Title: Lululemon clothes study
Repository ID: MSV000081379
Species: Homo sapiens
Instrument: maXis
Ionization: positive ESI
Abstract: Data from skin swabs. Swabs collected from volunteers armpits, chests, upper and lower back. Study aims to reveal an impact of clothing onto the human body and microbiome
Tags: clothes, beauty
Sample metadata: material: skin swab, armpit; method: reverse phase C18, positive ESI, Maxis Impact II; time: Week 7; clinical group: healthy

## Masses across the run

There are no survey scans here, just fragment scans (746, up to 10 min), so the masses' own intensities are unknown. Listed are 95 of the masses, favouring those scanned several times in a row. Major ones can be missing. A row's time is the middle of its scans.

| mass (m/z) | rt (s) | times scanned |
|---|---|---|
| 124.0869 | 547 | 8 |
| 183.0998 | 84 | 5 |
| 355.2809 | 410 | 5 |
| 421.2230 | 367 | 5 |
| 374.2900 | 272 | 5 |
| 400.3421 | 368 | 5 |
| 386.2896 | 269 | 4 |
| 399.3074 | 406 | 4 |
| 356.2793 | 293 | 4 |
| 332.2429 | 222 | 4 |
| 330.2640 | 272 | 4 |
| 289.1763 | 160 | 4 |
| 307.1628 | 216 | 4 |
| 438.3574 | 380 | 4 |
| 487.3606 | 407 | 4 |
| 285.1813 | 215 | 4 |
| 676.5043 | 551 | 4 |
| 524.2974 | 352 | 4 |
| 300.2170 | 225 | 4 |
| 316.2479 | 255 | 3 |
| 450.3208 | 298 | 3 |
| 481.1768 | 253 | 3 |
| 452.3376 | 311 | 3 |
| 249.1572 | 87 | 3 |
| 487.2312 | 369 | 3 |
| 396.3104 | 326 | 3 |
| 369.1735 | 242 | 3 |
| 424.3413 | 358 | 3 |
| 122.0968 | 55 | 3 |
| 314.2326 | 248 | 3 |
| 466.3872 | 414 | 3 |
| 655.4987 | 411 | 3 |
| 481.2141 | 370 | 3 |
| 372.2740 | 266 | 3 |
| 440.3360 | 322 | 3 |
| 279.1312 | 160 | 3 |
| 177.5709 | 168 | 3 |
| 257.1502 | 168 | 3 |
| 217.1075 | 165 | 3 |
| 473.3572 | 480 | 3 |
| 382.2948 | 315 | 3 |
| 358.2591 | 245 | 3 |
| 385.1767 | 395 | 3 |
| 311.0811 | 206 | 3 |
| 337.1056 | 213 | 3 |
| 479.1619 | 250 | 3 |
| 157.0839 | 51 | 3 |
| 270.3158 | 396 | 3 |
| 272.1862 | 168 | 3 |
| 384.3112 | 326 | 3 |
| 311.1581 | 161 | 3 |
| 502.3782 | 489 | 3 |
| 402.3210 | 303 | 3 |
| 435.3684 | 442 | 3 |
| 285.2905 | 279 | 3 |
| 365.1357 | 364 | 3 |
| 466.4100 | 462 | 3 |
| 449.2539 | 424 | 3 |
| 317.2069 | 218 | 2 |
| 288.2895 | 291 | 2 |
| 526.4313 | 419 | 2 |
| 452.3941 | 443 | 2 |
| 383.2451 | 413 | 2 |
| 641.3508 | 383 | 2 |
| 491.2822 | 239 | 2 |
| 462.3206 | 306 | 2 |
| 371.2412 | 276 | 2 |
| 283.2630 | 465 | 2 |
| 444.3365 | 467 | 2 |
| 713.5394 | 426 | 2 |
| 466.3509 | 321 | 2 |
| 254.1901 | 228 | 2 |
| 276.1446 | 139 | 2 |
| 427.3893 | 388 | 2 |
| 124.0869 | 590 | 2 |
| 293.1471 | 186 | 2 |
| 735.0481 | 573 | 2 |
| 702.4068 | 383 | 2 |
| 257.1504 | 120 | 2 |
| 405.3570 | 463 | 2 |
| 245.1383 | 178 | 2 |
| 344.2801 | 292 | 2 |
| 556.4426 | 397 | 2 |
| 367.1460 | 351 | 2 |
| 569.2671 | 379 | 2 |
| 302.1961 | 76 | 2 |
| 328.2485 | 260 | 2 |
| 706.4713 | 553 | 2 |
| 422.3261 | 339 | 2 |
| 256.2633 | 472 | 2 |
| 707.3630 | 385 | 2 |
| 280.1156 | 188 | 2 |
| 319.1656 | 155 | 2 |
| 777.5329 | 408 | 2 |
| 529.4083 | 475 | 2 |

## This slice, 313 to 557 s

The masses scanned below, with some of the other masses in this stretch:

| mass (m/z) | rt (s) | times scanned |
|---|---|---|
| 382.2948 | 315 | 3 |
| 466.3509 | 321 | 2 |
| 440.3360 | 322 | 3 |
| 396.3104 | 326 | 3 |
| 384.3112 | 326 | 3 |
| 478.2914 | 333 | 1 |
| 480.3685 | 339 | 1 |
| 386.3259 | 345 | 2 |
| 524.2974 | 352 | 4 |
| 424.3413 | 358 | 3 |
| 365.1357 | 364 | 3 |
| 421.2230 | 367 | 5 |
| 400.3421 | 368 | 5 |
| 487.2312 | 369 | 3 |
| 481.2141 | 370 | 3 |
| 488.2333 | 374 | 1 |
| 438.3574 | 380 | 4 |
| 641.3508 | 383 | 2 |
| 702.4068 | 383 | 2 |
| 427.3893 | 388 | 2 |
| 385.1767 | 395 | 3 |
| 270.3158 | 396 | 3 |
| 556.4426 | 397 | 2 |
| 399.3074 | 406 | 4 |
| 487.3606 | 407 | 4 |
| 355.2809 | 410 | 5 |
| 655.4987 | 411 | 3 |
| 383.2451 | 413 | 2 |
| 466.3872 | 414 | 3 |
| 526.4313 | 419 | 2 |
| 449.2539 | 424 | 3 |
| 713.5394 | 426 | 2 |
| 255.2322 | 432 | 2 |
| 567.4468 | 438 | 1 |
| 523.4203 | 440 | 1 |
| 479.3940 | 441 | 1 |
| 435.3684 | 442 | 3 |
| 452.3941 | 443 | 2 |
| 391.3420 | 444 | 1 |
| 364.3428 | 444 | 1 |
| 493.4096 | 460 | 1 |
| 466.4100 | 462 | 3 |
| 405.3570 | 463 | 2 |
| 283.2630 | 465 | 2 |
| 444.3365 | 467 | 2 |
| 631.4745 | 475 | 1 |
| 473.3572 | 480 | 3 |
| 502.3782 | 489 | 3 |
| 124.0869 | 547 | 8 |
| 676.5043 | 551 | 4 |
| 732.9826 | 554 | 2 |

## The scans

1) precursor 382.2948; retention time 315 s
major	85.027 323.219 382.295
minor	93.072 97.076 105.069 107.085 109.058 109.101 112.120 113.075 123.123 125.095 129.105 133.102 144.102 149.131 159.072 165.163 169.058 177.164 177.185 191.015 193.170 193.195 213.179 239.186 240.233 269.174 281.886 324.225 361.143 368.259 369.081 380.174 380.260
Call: [M+H]+ of CAR 15:2, C22H39NO4 (rule-based lipid annotation).
Peak formulas, by exact mass:
382.295 C22H40NO4+ precursor
323.219 C19H31O4+ loss of C3H9N
269.174 C15H25O4+
240.233 C15H30NO+
193.195 C14H25+
177.164 C13H21+
165.163 C12H21+
144.102 C7H14NO2+
133.102 C10H13+
125.095 C8H13O+
109.101 C8H13+
107.085 C8H11+
105.069 C8H9+
85.027 C4H5O2+

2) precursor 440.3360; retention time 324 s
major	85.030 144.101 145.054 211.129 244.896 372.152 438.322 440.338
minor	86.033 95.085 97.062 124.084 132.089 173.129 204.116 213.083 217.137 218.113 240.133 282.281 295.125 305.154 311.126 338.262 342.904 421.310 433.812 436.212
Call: Level 3: CAR 18:2;O | C25H45NO5 | [M+H]+.
Peak formulas, by exact mass:
440.338 C25H46NO5+ precursor
282.281 C18H36NO+
144.101 C7H14NO2+
95.085 C7H11+
85.030 C4H5O2+

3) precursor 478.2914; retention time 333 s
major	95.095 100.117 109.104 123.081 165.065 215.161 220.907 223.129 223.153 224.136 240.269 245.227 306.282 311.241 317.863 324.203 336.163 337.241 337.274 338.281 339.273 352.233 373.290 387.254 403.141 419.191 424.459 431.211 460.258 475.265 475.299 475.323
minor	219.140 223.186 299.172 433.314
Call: [M+H]+ of LPE 18:2, C23H44NO7P (rule-based lipid annotation).
Peak formulas, by exact mass:
373.290 C21H42O3P+
338.281 C17H41NO3P+
337.274 C21H37O3+
337.241 C20H33O4+
311.241 C22H31O+
306.282 C20H36NO+
245.227 C18H29+
240.269 C16H34N+
219.140 C14H19O2+
123.081 C8H11O+

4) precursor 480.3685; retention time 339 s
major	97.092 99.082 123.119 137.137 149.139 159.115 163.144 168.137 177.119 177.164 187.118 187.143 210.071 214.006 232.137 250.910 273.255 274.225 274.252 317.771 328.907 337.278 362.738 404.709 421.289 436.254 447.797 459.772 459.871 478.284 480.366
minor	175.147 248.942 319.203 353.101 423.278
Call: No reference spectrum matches. No formula scored well. By mass alone: 149.139 C5H17N4O+, 123.119 C9H15+.

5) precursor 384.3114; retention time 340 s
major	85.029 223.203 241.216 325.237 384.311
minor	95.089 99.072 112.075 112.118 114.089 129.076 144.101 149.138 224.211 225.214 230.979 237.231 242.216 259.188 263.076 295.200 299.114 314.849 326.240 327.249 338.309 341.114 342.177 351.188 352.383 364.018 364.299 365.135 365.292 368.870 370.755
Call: [M+H]+ of CAR 15:1, C22H41NO4 (rule-based lipid annotation).
Peak formulas, by exact mass:
384.311 C22H42NO4+ precursor
338.309 C21H40NO2+ loss of CH2O2
325.237 C19H33O4+ loss of C3H9N
259.188 C14H27O4+
241.216 C15H29O2+
223.203 C15H27O+
144.101 C7H14NO2+
112.075 C6H10NO+
85.029 C4H5O2+

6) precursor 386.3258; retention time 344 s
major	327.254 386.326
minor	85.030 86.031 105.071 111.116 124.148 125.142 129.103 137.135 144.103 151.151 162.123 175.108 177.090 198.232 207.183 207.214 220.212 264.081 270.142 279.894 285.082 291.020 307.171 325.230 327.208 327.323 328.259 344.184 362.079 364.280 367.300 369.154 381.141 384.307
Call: Lipid: CAR 15:0 (C22H43NO4, [M+H]+).
Peak formulas, by exact mass:
386.326 C22H44NO4+ precursor
327.323 C21H43O2+ loss of CHNO2
327.254 C19H35O4+ loss of C3H9N
177.090 C11H13O2+
144.103 C7H14NO2+
111.116 C8H15+
105.071 C8H9+
85.030 C4H5O2+

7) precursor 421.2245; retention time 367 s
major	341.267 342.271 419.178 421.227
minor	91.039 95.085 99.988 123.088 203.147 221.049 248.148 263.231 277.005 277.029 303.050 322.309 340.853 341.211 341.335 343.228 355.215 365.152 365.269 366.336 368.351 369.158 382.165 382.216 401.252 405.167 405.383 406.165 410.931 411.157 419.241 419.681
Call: Ion C18H38NaO7S+, likely [M+Na]+ of C18H38O7S; structure open. Confidence 0.93.
Ranked candidates for C18H38O7S [M+Na]+:
2-[2-(2-dodecoxyethoxy)ethoxy]ethyl hydrogen sulfate, CCCCCCCCCCCCOCCOCCOCCOS(=O)(=O)O (49%)
something else (51%)
Peak formulas, by exact mass:
421.227 C18H38NaO7S+ precursor
341.267 C18H38NaO4+ loss of SO3
341.211 C17H34NaO3S+ loss of CH4O4

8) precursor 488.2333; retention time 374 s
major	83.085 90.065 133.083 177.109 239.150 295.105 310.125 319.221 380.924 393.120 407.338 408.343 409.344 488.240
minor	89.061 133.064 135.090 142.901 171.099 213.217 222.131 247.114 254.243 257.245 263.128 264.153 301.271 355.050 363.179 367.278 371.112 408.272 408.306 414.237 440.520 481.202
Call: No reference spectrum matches. No formula scored well. By mass alone: 89.061 C4H9O2+, 83.085 C6H11+.

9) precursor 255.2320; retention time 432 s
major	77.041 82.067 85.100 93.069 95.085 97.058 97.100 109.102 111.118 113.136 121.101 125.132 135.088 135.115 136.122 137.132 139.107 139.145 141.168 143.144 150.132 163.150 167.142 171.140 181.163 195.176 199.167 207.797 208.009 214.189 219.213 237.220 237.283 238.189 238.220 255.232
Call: Composition C16H31O2+; not identified further. Confidence 0.98.
Peak formulas, by exact mass:
255.232 C16H31O2+ precursor
237.220 C16H29O+ loss of H2O
219.213 C16H27+ loss of 2 H2O
199.167 C12H23O2+ loss of C4H8
195.176 C13H23O+ loss of C3H8O
171.140 C10H19O2+ loss of C6H12
167.142 C11H19O+ loss of C5H12O
143.144 C9H19O+
137.132 C10H17+
135.115 C10H15+
125.132 C9H17+
121.101 C9H13+
111.118 C8H15+
109.102 C8H13+
97.100 C7H13+
95.085 C7H11+
93.069 C7H9+
85.100 C6H13+

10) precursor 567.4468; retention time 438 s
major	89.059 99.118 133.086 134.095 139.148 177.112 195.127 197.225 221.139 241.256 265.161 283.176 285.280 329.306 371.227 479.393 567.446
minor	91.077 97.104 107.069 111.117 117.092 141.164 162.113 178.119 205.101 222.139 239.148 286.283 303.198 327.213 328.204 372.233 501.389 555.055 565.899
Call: Ion C30H63O9+, likely [M+H]+ of C30H62O9; structure open. Confidence 0.91. Likely class: Organooxygen compounds.
Ranked candidates for C30H62O9 [M+H]+:
CCCCCCCCCCCCCCOCCOCCOCCOCCOCCOCCOCCOCCO (49%)
something else (51%)
Peak formulas, by exact mass:
567.446 C30H63O9+ precursor
479.393 C26H55O7+ loss of C4H8O2
371.227 C16H35O9+
329.306 C20H41O3+
303.198 C19H27O3+
285.280 C18H37O2+
283.176 C12H27O7+
239.148 C10H23O6+
221.139 C10H21O5+
197.225 C14H29+
177.112 C8H17O4+
141.164 C10H21+
139.148 C10H19+
133.086 C6H13O3+
117.092 C6H13O2+
111.117 C8H15+
107.069 C4H11O3+
99.118 C7H15+
91.077 C4H11O2+
89.059 C4H9O2+

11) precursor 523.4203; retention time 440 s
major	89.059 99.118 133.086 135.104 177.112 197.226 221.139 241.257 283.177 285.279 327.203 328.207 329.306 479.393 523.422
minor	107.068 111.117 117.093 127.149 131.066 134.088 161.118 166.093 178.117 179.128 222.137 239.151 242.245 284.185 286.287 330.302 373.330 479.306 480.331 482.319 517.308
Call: Ion C28H59O8+, likely [M+H]+ of C28H58O8; structure open. Confidence 0.91. Likely class: Organooxygen compounds.
Ranked candidates for C28H58O8 [M+H]+:
CCCCCCCCCCCCCCOCCOCCOCCOCCOCCOCCOCCO (45%)
something else (55%)
Peak formulas, by exact mass:
523.422 C28H59O8+ precursor
479.393 C26H55O7+ loss of C2H4O
373.330 C22H45O4+
329.306 C20H41O3+
327.203 C14H31O8+
285.279 C18H37O2+
283.177 C12H27O7+
239.151 C10H23O6+
197.226 C14H29+
179.128 C8H19O4+
161.118 C8H17O3+
127.149 C9H19+
117.093 C6H13O2+
111.117 C8H15+
99.118 C7H15+

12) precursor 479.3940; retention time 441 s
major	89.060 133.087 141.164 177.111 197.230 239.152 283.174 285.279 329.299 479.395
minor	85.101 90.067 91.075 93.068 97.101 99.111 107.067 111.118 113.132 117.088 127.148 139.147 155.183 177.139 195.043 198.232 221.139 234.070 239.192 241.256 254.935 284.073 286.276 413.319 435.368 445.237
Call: Ion C26H55O7+, likely [M+H]+ of C26H54O7; structure open. Confidence 0.94. Likely class: Organooxygen compounds.
Ranked candidates for C26H54O7 [M+H]+:
3,6,9,12,15,18-Hexaoxadotriacontan-1-ol, CCCCCCCCCCCCCCOCCOCCOCCOCCOCCOCCO (47%)
something else (53%)
Peak formulas, by exact mass:
479.395 C26H55O7+ precursor
435.368 C24H51O6+ loss of C2H4O
285.279 C18H37O2+
283.174 C12H27O7+
241.256 C16H33O+
141.164 C10H21+
139.147 C10H19+
127.148 C9H19+
113.132 C8H17+
111.118 C8H15+
97.101 C7H13+
93.068 C7H9+
91.075 C4H11O2+
85.101 C6H13+

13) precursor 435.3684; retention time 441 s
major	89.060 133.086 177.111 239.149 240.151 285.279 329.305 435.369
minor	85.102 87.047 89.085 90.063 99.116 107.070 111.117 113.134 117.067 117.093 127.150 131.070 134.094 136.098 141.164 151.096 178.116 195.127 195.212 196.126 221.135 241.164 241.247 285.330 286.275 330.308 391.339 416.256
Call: Composition C24H51O6+; not identified further. Confidence 1.00. Likely class: Organooxygen compounds.
Peak formulas, by exact mass:
435.369 C24H51O6+ precursor
391.339 C22H47O5+ loss of C2H4O
329.305 C20H41O3+
285.279 C18H37O2+
239.149 C10H23O6+
195.212 C14H27+
151.096 C6H15O4+
141.164 C10H21+
131.070 C6H11O3+
113.134 C8H17+
111.117 C8H15+
107.070 C4H11O3+
99.116 C7H15+
85.102 C6H13+

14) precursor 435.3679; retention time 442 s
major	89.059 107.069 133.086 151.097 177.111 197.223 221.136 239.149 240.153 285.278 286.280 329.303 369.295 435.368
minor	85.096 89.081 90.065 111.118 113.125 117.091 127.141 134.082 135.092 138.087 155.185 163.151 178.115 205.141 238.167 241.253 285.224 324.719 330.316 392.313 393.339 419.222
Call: Ion C24H51O6+, likely [M+H]+ of C24H50O6; structure open. Confidence 0.94. Likely class: Organooxygen compounds.
Ranked candidates for C24H50O6 [M+H]+:
CCCCCCCCCCCCCCOCCOCCOCCOCCOCCO (47%)
something else (53%)
Peak formulas, by exact mass:
435.368 C24H51O6+ precursor
329.303 C20H41O3+
285.278 C18H37O2+
241.253 C16H33O+
239.149 C10H23O6+
151.097 C6H15O4+
117.091 C6H13O2+
111.118 C8H15+
107.069 C4H11O3+

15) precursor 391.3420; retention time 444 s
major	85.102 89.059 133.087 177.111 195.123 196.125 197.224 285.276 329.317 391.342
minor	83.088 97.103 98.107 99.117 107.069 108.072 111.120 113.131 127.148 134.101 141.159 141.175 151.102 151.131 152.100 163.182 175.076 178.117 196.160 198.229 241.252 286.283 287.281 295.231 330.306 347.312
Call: Ion C22H47O5+, likely [M+H]+ of C22H46O5; structure open. Confidence 0.95. Likely class: Organooxygen compounds.
Ranked candidates for C22H46O5 [M+H]+:
2-[2-[2-(2-tetradecoxyethoxy)ethoxy]ethoxy]ethanol, CCCCCCCCCCCCCCOCCOCCOCCOCCO (48%)
something else (52%)
Peak formulas, by exact mass:
391.342 C22H47O5+ precursor
347.312 C20H43O4+ loss of C2H4O
285.276 C18H37O2+
241.252 C16H33O+
197.224 C14H29+
195.123 C8H19O5+
127.148 C9H19+
113.131 C8H17+
107.069 C4H11O3+
99.117 C7H15+
85.102 C6H13+

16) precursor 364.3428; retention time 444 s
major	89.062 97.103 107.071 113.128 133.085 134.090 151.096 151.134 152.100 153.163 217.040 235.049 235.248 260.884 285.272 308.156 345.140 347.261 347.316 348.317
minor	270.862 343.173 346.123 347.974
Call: Composition C20H46NO4+; not identified further. This ion alone may not settle the call. Confidence 0.97.
Peak formulas, by exact mass:
347.316 C20H43O4+ loss of NH3
153.163 C11H21+
151.096 C6H15O4+
107.071 C4H11O3+

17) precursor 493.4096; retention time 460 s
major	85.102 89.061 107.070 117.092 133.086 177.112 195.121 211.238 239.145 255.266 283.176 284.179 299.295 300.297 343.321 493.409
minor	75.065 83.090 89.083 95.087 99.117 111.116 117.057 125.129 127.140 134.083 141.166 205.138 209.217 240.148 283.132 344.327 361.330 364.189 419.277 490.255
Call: Ion C27H57O7+, likely [M+H]+ of C27H56O7; structure open. Confidence 0.95. Likely class: Organooxygen compounds.
Ranked candidates for C27H56O7 [M+H]+:
CCCCCCCCCCCCCCCOCCOCCOCCOCCOCCOCCO (45%)
CC(C)CCCC(C)CCCC(C)CCOCCOCCOCCOCCOCCOCCO (4%)
something else (51%)
Peak formulas, by exact mass:
493.409 C27H57O7+ precursor
361.330 C21H45O4+
343.321 C21H43O3+
299.295 C19H39O2+
283.176 C12H27O7+
255.266 C17H35O+
195.121 C8H19O5+
117.092 C6H13O2+
111.116 C8H15+
107.070 C4H11O3+
99.117 C7H15+
95.087 C7H11+
85.102 C6H13+

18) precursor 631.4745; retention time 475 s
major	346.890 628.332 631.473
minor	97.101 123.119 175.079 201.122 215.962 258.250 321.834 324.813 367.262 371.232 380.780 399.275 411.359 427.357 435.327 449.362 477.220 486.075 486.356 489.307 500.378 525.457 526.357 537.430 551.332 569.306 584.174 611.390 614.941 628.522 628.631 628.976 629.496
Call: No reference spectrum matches. No formula scored well. By mass alone: 123.119 C9H15+, 97.101 C7H13+.

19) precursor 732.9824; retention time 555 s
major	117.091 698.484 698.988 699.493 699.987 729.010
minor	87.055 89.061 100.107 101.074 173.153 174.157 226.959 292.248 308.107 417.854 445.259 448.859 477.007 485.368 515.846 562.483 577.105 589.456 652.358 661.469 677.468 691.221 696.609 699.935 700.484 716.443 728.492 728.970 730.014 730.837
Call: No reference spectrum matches. No formula scored well. By mass alone: 89.061 C4H9O2+, 87.055 C3H7N2O+.

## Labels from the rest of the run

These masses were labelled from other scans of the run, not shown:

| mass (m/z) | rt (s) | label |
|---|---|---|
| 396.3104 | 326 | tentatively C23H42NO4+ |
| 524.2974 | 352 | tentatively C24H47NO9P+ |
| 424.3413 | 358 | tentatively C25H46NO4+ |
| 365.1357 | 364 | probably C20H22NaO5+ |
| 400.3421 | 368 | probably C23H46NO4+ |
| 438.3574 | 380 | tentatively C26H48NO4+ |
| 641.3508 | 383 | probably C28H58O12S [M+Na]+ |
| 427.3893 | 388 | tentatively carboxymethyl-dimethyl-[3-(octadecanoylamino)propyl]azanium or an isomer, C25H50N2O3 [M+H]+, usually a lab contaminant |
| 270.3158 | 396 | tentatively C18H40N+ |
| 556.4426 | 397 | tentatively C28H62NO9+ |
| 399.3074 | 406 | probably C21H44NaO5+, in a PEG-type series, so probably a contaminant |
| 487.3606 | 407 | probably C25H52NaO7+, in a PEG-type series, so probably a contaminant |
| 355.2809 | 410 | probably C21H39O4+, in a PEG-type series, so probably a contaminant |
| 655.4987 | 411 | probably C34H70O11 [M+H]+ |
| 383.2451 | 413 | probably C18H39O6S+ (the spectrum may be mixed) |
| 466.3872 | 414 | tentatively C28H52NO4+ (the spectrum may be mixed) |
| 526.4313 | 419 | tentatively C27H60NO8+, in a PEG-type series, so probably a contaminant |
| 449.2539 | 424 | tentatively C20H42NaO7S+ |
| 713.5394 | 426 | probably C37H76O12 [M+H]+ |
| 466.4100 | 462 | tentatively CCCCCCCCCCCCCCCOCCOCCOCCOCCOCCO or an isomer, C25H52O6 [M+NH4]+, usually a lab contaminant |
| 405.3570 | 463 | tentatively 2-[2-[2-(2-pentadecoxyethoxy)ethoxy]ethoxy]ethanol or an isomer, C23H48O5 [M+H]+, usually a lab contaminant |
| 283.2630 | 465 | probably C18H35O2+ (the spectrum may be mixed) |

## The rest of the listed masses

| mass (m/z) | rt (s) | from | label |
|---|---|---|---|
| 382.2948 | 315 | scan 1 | CAR 15:2, C22H39NO4 [M+H]+ |
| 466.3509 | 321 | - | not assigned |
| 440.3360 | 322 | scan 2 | CAR 18:2;O, C25H45NO5 [M+H]+ |
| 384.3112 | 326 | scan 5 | CAR 15:1, C22H41NO4 [M+H]+ |
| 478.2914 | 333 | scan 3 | LPE 18:2, C23H44NO7P [M+H]+ |
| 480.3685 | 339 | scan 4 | not assigned |
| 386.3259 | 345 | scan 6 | CAR 15:0, C22H43NO4 [M+H]+ |
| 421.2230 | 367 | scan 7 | probably C18H38O7S [M+Na]+ |
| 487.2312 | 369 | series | likely an ethoxylated polymer, one of a series with steps of C2H4O |
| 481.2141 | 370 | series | likely an ethoxylated polymer, one of a series with steps of C2H4O |
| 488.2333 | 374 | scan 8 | not assigned |
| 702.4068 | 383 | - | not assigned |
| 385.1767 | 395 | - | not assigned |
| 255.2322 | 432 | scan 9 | C16H31O2+ |
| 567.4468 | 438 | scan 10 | probably C30H62O9 [M+H]+, in a PEG-type series, so probably a contaminant |
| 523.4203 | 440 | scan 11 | probably C28H58O8 [M+H]+, in a PEG-type series, so probably a contaminant |
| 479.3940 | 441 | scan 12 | probably C26H54O7 [M+H]+, in a PEG-type series, so probably a contaminant |
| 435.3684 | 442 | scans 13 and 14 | probably C24H50O6 [M+H]+, in a PEG-type series, so probably a contaminant |
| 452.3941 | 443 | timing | probably [M+NH4]+ of the molecule that gives 435.3684 (C24H50O6), in a PEG-type series, so probably a contaminant |
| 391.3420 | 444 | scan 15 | probably C22H46O5 [M+H]+, in a PEG-type series, so probably a contaminant |
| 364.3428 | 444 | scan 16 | probably C20H46NO4+ |
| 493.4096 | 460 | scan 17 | probably C27H56O7 [M+H]+ |
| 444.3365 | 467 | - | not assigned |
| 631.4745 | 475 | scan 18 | not assigned |
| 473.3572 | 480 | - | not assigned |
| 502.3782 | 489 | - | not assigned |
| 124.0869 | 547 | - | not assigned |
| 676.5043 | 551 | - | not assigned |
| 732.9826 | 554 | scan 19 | not assigned |

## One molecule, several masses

- At 442 s, 2 masses probably come from one molecule, C24H50O6, in a PEG-type series, so probably a contaminant: 435.3684 [M+H]+ and 452.3941 [M+NH4]+.